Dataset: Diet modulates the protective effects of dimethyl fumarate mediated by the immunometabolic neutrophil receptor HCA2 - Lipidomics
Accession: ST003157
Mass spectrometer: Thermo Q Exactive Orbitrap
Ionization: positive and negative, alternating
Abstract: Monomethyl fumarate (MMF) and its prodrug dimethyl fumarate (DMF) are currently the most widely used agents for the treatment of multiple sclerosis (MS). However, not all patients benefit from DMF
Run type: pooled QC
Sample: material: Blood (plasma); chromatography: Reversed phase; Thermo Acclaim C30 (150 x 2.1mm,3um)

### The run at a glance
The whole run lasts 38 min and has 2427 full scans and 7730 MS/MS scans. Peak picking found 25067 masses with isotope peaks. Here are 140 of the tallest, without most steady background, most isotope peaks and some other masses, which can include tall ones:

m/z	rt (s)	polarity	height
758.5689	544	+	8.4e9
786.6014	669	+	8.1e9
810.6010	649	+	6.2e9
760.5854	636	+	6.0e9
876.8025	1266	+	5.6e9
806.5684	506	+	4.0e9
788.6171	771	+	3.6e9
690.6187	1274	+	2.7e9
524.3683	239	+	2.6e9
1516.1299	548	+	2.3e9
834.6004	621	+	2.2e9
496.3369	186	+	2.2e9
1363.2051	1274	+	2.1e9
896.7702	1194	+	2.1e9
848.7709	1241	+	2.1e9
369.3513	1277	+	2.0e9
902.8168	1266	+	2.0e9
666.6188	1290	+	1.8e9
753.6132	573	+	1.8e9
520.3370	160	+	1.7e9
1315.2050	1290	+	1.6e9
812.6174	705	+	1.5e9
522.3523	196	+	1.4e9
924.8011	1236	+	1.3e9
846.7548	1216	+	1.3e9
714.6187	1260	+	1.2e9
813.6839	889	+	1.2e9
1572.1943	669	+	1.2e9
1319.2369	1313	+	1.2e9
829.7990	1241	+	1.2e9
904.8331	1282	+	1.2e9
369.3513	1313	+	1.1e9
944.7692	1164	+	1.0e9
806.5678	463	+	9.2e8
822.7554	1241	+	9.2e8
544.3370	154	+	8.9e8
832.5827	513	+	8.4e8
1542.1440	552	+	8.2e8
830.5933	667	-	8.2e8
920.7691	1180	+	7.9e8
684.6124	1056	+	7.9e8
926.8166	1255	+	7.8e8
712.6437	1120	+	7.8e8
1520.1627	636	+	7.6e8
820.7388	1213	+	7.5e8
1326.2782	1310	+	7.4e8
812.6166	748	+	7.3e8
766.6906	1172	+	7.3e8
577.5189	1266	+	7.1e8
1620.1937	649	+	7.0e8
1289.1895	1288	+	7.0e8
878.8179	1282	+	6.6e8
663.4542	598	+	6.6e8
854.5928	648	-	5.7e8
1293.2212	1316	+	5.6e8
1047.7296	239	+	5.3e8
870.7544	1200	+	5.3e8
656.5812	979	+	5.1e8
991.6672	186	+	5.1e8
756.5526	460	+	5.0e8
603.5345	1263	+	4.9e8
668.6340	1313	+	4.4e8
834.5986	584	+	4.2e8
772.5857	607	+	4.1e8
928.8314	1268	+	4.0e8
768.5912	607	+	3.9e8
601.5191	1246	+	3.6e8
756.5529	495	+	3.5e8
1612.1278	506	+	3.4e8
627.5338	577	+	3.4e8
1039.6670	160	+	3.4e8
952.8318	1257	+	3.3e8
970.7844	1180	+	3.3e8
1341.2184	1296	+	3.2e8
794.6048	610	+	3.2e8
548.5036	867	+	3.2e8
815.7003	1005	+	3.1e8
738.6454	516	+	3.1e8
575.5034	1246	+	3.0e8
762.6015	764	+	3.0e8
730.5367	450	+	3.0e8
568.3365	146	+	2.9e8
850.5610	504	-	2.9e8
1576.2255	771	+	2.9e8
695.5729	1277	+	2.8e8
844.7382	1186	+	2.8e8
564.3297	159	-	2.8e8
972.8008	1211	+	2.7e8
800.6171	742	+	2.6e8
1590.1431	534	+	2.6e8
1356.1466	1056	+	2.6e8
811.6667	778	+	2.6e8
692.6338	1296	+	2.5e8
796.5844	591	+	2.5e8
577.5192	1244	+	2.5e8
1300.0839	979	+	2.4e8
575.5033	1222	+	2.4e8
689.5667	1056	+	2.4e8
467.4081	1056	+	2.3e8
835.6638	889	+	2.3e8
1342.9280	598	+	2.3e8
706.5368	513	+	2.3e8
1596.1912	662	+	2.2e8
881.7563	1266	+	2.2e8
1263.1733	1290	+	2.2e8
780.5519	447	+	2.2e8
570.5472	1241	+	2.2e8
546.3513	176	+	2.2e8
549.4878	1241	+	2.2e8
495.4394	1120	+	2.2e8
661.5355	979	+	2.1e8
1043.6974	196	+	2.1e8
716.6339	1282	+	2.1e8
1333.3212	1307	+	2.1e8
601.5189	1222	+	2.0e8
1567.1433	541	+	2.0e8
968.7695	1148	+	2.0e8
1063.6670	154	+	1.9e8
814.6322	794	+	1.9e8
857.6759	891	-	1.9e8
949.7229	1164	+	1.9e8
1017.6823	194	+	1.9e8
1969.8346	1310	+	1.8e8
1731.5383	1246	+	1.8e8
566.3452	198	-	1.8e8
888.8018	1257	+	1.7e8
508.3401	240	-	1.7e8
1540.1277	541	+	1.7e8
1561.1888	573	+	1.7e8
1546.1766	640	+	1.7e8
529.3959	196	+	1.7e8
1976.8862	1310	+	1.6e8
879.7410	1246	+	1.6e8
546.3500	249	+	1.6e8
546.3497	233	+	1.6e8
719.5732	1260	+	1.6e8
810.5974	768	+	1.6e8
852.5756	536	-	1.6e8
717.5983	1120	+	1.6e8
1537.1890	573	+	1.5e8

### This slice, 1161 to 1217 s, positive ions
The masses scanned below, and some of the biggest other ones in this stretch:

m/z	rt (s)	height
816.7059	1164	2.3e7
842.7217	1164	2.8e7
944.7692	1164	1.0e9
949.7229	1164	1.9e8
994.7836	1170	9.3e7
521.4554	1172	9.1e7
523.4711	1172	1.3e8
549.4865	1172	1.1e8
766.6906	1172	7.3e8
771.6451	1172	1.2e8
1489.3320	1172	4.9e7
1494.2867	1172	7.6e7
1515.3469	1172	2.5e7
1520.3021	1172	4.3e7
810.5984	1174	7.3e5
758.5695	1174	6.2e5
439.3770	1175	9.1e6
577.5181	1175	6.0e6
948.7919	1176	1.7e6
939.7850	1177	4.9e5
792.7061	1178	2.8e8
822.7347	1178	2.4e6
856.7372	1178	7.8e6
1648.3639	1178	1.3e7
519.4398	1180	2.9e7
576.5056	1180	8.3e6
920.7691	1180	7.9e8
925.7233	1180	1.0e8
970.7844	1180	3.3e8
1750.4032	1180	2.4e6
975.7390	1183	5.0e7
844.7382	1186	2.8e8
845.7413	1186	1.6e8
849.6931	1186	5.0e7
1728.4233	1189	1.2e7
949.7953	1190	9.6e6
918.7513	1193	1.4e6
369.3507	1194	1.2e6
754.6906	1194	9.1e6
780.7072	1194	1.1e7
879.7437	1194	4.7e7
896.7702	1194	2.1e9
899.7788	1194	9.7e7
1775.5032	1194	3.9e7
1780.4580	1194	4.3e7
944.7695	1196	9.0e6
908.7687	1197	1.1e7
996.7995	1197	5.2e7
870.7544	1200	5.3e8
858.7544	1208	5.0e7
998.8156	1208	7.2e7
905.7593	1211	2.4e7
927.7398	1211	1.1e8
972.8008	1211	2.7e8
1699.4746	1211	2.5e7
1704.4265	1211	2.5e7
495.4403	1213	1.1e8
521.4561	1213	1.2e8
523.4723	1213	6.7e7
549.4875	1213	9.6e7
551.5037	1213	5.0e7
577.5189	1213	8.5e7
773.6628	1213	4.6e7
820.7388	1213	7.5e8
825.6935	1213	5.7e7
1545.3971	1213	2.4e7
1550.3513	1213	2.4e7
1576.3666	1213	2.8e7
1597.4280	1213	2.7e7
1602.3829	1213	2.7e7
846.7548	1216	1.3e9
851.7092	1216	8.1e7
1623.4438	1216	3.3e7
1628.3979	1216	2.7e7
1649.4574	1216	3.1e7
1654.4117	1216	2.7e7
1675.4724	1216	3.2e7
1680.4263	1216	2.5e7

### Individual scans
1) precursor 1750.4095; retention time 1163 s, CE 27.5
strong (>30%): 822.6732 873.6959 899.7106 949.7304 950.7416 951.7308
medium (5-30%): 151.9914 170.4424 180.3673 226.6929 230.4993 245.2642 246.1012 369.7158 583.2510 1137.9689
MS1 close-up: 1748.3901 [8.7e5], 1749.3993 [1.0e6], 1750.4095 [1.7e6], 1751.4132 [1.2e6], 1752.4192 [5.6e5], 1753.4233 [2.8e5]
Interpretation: Tentative composition C114H189O12+. Another ion of the same compound would help confirm this. Much of the strong signal is not assigned to this ion.

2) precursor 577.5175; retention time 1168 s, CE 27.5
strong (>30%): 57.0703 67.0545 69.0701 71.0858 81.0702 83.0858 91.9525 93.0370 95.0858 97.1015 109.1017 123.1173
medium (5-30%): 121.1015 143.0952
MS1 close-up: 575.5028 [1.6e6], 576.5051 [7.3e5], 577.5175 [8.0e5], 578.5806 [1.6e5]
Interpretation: Tentative composition C37H69O4+.

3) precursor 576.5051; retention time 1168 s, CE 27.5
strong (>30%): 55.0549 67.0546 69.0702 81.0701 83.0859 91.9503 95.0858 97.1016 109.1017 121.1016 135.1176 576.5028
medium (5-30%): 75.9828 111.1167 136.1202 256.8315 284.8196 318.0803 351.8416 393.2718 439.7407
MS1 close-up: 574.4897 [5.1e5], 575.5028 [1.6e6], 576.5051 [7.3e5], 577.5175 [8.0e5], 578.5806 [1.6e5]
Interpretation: Tentative composition C37H67O4+.

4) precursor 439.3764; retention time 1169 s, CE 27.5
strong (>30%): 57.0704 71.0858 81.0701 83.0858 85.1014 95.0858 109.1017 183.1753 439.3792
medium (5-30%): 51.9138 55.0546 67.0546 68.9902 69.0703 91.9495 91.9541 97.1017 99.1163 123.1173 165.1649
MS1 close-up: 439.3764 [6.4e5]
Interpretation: C27H51O4+; most likely C27H52O5 as [M+H-H2O]+. No structure assigned. Likely class: Glycerolipids.

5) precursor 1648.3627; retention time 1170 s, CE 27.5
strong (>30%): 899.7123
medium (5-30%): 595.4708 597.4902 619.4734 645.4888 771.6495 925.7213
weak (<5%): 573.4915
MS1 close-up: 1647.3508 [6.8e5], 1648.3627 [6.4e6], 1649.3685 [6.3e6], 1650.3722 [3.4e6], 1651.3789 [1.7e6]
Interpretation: Tentative composition C104H184NaO12+. Another ion of the same compound would help confirm this. Much of the strong signal is not assigned to this ion.

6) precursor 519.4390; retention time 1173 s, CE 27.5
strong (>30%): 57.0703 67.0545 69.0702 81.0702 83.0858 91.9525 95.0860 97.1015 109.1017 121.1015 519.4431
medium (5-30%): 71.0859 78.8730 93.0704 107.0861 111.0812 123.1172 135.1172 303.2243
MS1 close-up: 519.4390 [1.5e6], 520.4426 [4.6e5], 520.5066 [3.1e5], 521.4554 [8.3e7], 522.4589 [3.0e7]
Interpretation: C33H59O4+; most likely C33H60O5 as [M+H-H2O]+. No structure assigned. Likely class: Glycerolipids.

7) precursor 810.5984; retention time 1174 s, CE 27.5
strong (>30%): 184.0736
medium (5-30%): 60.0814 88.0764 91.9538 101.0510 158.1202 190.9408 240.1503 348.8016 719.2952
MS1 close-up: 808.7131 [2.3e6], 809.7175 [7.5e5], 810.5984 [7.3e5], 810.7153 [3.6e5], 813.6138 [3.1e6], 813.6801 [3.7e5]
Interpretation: C46H85NO8P+; most likely C46H84NO8P as [M+H]+. No structure assigned.

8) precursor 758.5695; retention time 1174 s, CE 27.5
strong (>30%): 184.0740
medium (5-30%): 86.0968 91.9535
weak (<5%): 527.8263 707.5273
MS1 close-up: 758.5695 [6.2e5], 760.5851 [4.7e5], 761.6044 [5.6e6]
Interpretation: Level 3: PC 34:2 | C42H80NO8P | [M+H]+.

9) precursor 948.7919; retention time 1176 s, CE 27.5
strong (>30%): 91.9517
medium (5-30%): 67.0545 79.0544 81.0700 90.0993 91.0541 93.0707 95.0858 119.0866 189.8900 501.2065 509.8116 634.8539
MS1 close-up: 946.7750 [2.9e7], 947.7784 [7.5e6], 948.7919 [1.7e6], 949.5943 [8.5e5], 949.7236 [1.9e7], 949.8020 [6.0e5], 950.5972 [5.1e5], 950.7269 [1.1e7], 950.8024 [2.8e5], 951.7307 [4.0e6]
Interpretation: Small ions: 119.0866 C9H11+, 95.0858 C7H11+, 93.0707 C7H9+, 81.0700 C6H9+, 79.0544 C6H7+.

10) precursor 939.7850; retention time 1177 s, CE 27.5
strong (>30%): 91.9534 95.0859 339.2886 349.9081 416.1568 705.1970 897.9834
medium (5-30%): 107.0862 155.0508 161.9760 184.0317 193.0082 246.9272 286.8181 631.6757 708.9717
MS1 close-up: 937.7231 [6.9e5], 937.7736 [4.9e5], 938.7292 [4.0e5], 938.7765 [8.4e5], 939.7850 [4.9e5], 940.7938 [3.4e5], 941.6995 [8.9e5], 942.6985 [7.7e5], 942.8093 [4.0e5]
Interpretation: Small ions: 107.0862 C8H11+, 95.0859 C7H11+.

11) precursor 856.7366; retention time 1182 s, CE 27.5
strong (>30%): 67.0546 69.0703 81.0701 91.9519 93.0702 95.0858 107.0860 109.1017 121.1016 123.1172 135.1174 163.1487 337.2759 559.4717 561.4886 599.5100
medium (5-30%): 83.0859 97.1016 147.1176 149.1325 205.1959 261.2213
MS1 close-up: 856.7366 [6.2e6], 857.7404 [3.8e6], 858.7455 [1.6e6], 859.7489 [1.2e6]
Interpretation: [M+NH4]+ of TG 51:5, C54H94O6 (rule-based lipid annotation).

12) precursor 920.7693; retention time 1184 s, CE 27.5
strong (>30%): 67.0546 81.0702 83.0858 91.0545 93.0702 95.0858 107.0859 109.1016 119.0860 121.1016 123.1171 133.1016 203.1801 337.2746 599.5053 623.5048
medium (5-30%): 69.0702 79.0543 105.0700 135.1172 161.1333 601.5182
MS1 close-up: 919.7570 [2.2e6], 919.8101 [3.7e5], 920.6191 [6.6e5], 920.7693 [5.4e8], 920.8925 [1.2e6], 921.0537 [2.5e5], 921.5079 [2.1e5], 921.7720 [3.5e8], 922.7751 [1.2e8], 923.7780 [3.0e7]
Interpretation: Level 3: TG 56:8 | C59H98O6 | [M+NH4]+.

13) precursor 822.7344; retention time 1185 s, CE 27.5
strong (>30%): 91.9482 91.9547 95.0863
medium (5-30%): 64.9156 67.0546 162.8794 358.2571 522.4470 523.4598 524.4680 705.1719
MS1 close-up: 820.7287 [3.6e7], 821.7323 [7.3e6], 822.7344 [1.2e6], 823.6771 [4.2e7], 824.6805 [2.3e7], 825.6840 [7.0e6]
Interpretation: Small ions: 95.0863 C7H11+, 67.0546 C5H7+.

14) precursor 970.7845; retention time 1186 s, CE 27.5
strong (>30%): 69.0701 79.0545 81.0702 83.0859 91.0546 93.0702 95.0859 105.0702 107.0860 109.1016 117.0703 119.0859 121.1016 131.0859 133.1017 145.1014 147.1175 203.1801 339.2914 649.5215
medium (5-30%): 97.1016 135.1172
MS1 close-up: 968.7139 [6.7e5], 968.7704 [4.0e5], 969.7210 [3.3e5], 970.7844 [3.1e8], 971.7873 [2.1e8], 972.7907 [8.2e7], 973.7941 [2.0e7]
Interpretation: Tentative composition C63H104NO6+.

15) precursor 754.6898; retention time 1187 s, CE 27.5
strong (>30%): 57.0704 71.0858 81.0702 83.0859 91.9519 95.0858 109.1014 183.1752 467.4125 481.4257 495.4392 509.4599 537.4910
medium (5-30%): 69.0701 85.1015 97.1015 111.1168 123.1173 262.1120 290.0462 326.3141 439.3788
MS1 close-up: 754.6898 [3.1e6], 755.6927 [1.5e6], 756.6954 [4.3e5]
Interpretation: Level 3: TG 43:0 | C46H88O6 | [M+NH4]+.

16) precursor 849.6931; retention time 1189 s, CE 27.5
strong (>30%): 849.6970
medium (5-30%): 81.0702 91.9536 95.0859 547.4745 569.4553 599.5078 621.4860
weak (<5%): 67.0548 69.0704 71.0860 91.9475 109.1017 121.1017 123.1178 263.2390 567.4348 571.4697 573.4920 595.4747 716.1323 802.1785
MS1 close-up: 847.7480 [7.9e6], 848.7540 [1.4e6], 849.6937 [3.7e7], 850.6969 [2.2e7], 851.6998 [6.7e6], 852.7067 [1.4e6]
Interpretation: Tentative composition C53H94NaO6+.

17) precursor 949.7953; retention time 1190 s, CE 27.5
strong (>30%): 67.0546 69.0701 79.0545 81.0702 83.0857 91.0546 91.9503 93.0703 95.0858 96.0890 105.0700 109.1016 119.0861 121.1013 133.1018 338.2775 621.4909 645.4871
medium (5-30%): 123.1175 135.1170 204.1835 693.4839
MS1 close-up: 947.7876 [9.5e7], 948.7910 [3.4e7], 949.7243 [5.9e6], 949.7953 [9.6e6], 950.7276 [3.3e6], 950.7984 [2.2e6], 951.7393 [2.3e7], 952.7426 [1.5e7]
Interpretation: The ion is C60H105N2O6+. Another ion of the same compound would help confirm this.

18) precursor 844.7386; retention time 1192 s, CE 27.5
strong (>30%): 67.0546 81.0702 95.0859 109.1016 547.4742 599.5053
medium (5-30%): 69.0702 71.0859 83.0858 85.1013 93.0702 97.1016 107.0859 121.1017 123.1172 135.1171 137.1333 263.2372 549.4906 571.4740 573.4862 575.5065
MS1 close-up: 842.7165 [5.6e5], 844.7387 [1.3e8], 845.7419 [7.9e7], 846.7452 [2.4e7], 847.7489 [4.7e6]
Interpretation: triacylglycerol; TG 50:4; C53H94O6; [M+NH4]+.

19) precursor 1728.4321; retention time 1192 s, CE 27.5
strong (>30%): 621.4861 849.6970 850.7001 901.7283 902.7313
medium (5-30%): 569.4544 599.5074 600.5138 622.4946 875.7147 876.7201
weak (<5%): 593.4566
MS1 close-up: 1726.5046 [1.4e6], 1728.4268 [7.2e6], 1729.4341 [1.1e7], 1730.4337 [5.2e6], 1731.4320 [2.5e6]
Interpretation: The ion is C110H192NaO12+. Another ion of the same compound would help confirm this. Much of the strong signal is not assigned to this ion.

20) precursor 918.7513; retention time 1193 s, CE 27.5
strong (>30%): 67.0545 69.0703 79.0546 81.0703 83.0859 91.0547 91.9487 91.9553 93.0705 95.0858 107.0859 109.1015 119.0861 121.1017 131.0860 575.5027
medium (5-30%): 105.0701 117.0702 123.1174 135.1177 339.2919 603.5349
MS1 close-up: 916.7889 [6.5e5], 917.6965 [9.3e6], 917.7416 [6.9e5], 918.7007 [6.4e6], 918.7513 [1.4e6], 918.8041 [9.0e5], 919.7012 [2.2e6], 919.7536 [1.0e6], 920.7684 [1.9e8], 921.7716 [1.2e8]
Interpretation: The ion is C57H101NNaO6+. Another ion of the same compound would help confirm this.

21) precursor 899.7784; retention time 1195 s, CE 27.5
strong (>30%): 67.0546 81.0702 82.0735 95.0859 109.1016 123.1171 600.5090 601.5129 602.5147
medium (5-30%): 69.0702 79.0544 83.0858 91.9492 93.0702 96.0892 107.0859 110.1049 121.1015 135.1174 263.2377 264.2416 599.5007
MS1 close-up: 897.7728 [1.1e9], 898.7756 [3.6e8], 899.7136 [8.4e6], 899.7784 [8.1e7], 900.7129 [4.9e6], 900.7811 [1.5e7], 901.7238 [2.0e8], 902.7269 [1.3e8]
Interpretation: The ion is C56H103N2O6+. Another ion of the same compound would help confirm this.

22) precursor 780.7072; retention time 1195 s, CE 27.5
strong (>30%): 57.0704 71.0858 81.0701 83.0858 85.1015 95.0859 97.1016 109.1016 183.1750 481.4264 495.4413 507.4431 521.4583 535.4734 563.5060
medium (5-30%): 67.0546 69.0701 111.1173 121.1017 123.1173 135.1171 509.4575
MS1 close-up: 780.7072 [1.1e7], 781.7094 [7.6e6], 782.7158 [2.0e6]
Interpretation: [M+NH4]+ of TG 45:1, C48H90O6 (rule-based lipid annotation). Only the total of carbons and double bonds is known.

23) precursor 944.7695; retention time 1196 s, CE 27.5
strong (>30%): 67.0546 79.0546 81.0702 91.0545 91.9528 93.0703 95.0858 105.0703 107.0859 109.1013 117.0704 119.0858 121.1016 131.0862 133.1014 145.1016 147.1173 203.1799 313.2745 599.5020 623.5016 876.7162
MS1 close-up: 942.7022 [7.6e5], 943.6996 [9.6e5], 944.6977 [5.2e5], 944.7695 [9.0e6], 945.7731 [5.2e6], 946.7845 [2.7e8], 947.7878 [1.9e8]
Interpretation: The ion is C61H102NO6+.

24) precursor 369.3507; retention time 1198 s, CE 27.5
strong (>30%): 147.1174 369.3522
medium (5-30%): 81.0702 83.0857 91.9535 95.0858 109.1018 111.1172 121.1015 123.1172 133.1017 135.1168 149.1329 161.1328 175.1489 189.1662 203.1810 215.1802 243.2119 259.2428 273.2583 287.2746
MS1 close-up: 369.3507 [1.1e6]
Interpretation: The ion is C27H45+. Likely class: Steroids and steroid derivatives.

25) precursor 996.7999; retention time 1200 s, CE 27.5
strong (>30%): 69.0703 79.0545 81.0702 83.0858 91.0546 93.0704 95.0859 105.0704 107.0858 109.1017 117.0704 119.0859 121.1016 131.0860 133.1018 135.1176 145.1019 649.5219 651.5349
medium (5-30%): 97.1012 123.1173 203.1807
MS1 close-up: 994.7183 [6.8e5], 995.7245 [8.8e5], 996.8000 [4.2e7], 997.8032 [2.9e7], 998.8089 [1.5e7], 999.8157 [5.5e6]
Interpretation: Tentative composition C65H106NO6+.

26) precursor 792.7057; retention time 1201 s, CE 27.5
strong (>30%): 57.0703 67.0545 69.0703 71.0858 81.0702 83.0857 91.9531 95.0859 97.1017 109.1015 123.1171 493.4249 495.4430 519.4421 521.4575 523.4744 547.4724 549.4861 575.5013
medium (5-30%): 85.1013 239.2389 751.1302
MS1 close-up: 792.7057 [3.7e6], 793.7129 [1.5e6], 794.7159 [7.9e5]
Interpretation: [M+NH4]+ of TG 46:2, C49H90O6 (rule-based lipid annotation).

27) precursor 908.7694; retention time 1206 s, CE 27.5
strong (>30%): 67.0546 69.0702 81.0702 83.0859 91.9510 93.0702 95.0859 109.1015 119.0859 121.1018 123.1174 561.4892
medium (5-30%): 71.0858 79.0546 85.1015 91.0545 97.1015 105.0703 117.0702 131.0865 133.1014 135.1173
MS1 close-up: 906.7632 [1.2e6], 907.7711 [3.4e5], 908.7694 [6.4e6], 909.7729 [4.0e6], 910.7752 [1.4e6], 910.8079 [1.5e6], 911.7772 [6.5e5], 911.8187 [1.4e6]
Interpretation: Tentative composition C58H102NO6+.

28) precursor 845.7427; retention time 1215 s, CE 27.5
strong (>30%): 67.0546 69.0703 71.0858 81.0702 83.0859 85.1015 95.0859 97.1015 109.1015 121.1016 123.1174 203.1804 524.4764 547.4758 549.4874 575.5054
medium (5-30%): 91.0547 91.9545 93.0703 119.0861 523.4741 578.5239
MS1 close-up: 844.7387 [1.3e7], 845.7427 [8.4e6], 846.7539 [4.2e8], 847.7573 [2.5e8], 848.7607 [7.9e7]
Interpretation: Tentative composition C53H98NO6+.

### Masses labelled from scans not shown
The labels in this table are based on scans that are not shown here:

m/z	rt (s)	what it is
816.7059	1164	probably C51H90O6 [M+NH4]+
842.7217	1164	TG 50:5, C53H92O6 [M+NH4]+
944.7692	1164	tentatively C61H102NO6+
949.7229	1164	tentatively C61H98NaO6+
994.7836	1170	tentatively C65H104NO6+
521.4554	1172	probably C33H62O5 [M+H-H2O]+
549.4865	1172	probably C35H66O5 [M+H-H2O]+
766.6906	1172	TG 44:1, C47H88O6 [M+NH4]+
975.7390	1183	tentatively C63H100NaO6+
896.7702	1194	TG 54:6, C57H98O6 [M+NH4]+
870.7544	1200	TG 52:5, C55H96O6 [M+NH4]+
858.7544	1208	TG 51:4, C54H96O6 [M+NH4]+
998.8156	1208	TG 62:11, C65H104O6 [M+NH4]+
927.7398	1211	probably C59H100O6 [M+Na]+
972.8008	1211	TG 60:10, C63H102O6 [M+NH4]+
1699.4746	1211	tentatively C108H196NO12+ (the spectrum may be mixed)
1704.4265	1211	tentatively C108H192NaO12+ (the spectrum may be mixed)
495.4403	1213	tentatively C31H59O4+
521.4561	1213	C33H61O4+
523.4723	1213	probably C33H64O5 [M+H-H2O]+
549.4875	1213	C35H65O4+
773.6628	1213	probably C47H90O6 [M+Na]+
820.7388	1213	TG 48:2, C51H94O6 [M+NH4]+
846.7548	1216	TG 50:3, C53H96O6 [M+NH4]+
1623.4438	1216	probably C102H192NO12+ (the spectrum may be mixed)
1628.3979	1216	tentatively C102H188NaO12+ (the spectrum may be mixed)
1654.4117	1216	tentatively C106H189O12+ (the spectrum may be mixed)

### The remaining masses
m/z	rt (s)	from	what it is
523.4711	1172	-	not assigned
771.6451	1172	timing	probably [M+Na]+ of the molecule that gives 766.6906 (TG 44:1)
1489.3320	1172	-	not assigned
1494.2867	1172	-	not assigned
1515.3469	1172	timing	probably [2M+NH4]+ of the molecule that gives 766.6906 (TG 44:1)
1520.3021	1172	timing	probably [2M+Na]+ of the molecule that gives 766.6906 (TG 44:1)
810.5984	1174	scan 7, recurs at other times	probably C46H84NO8P [M+H]+ (perhaps background, or a peak's tail)
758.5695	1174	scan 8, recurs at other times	PC 34:2, C42H80NO8P [M+H]+ (perhaps background, or a peak's tail)
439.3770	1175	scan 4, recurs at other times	probably C27H52O5 [M+H-H2O]+ (perhaps background, or a peak's tail)
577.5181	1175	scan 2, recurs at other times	tentatively C37H69O4+ (perhaps background, or a peak's tail)
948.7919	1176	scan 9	not assigned
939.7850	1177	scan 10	not assigned
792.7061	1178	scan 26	TG 46:2, C49H90O6 [M+NH4]+
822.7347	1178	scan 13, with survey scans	probably an isotope peak of 818.7219
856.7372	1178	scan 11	TG 51:5, C54H94O6 [M+NH4]+
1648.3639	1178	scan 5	tentatively C104H184NaO12+ (the spectrum may be mixed)
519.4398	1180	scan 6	probably C33H60O5 [M+H-H2O]+
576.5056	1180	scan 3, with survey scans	probably an isotope peak of 575.5024
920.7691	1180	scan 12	TG 56:8, C59H98O6 [M+NH4]+
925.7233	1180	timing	probably [M+Na]+ of the molecule that gives 920.7691 (TG 56:8)
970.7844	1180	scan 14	tentatively C63H104NO6+
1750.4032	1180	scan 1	tentatively C114H189O12+ (the spectrum may be mixed)
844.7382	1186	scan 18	TG 50:4, C53H94O6 [M+NH4]+
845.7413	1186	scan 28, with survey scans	probably an isotope peak of 844.7382
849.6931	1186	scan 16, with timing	probably [M+Na]+ of the molecule that gives 844.7382 (TG 50:4)
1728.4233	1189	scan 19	probably C110H192NaO12+ (the spectrum may be mixed)
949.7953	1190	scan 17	probably C60H105N2O6+
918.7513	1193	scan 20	probably C57H101NNaO6+
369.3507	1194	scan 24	C27H45+
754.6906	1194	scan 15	TG 43:0, C46H88O6 [M+NH4]+
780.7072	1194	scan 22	TG 45:1, C48H90O6 [M+NH4]+
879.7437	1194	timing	probably [M+H]+ of the molecule that gives 896.7702 (TG 54:6)
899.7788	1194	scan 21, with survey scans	probably an isotope peak of 896.7702, and not the ion that its scan alone suggests
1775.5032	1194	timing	probably [2M+NH4]+ of the molecule that gives 896.7702 (TG 54:6)
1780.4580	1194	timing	probably [2M+Na]+ of the molecule that gives 896.7702 (TG 54:6)
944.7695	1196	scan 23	C61H102NO6+
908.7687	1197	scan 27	tentatively C58H102NO6+
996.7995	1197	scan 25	tentatively C65H106NO6+
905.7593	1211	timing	probably [M+H]+ of the molecule that gives 927.7398 (C59H100O6)
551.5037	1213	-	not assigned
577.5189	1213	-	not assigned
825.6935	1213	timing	probably [M+Na]+ of the molecule that gives 820.7388 (TG 48:2)
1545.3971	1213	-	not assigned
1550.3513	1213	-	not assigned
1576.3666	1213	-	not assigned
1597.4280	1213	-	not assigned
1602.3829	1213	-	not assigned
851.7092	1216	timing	probably [M+Na]+ of the molecule that gives 846.7548 (TG 50:3)
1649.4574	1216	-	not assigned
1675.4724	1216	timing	probably [2M+NH4]+ of the molecule that gives 846.7548 (TG 50:3)
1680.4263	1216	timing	probably [2M+Na]+ of the molecule that gives 846.7548 (TG 50:3)

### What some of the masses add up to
- At 1172 s, 4 masses probably come from one molecule, TG 44:1 (C47H88O6): 766.6906 [M+NH4]+, 771.6451 [M+Na]+, 1520.3021 [2M+Na]+ and 1515.3469 [2M+NH4]+.
- At 1180 s, 2 masses probably come from one molecule, TG 56:8 (C59H98O6): 920.7691 [M+NH4]+ and 925.7233 [M+Na]+.
- At 1186 s, 2 masses probably come from one molecule, TG 50:4 (C53H94O6): 844.7382 [M+NH4]+ and 849.6931 [M+Na]+.
- At 1194 s, 4 masses probably come from one molecule, TG 54:6 (C57H98O6): 896.7702 [M+NH4]+, 879.7437 [M+H]+, 1780.4580 [2M+Na]+ and 1775.5032 [2M+NH4]+.
- At 1211 s, 2 masses probably come from one molecule, C59H100O6: 927.7398 [M+Na]+ and 905.7593 [M+H]+.
- At 1213 s, 2 masses probably come from one molecule, TG 48:2 (C51H94O6): 820.7388 [M+NH4]+ and 825.6935 [M+Na]+.
- At 1216 s, 4 masses probably come from one molecule, TG 50:3 (C53H96O6): 846.7548 [M+NH4]+, 851.7092 [M+Na]+, 1680.4263 [2M+Na]+ and 1675.4724 [2M+NH4]+.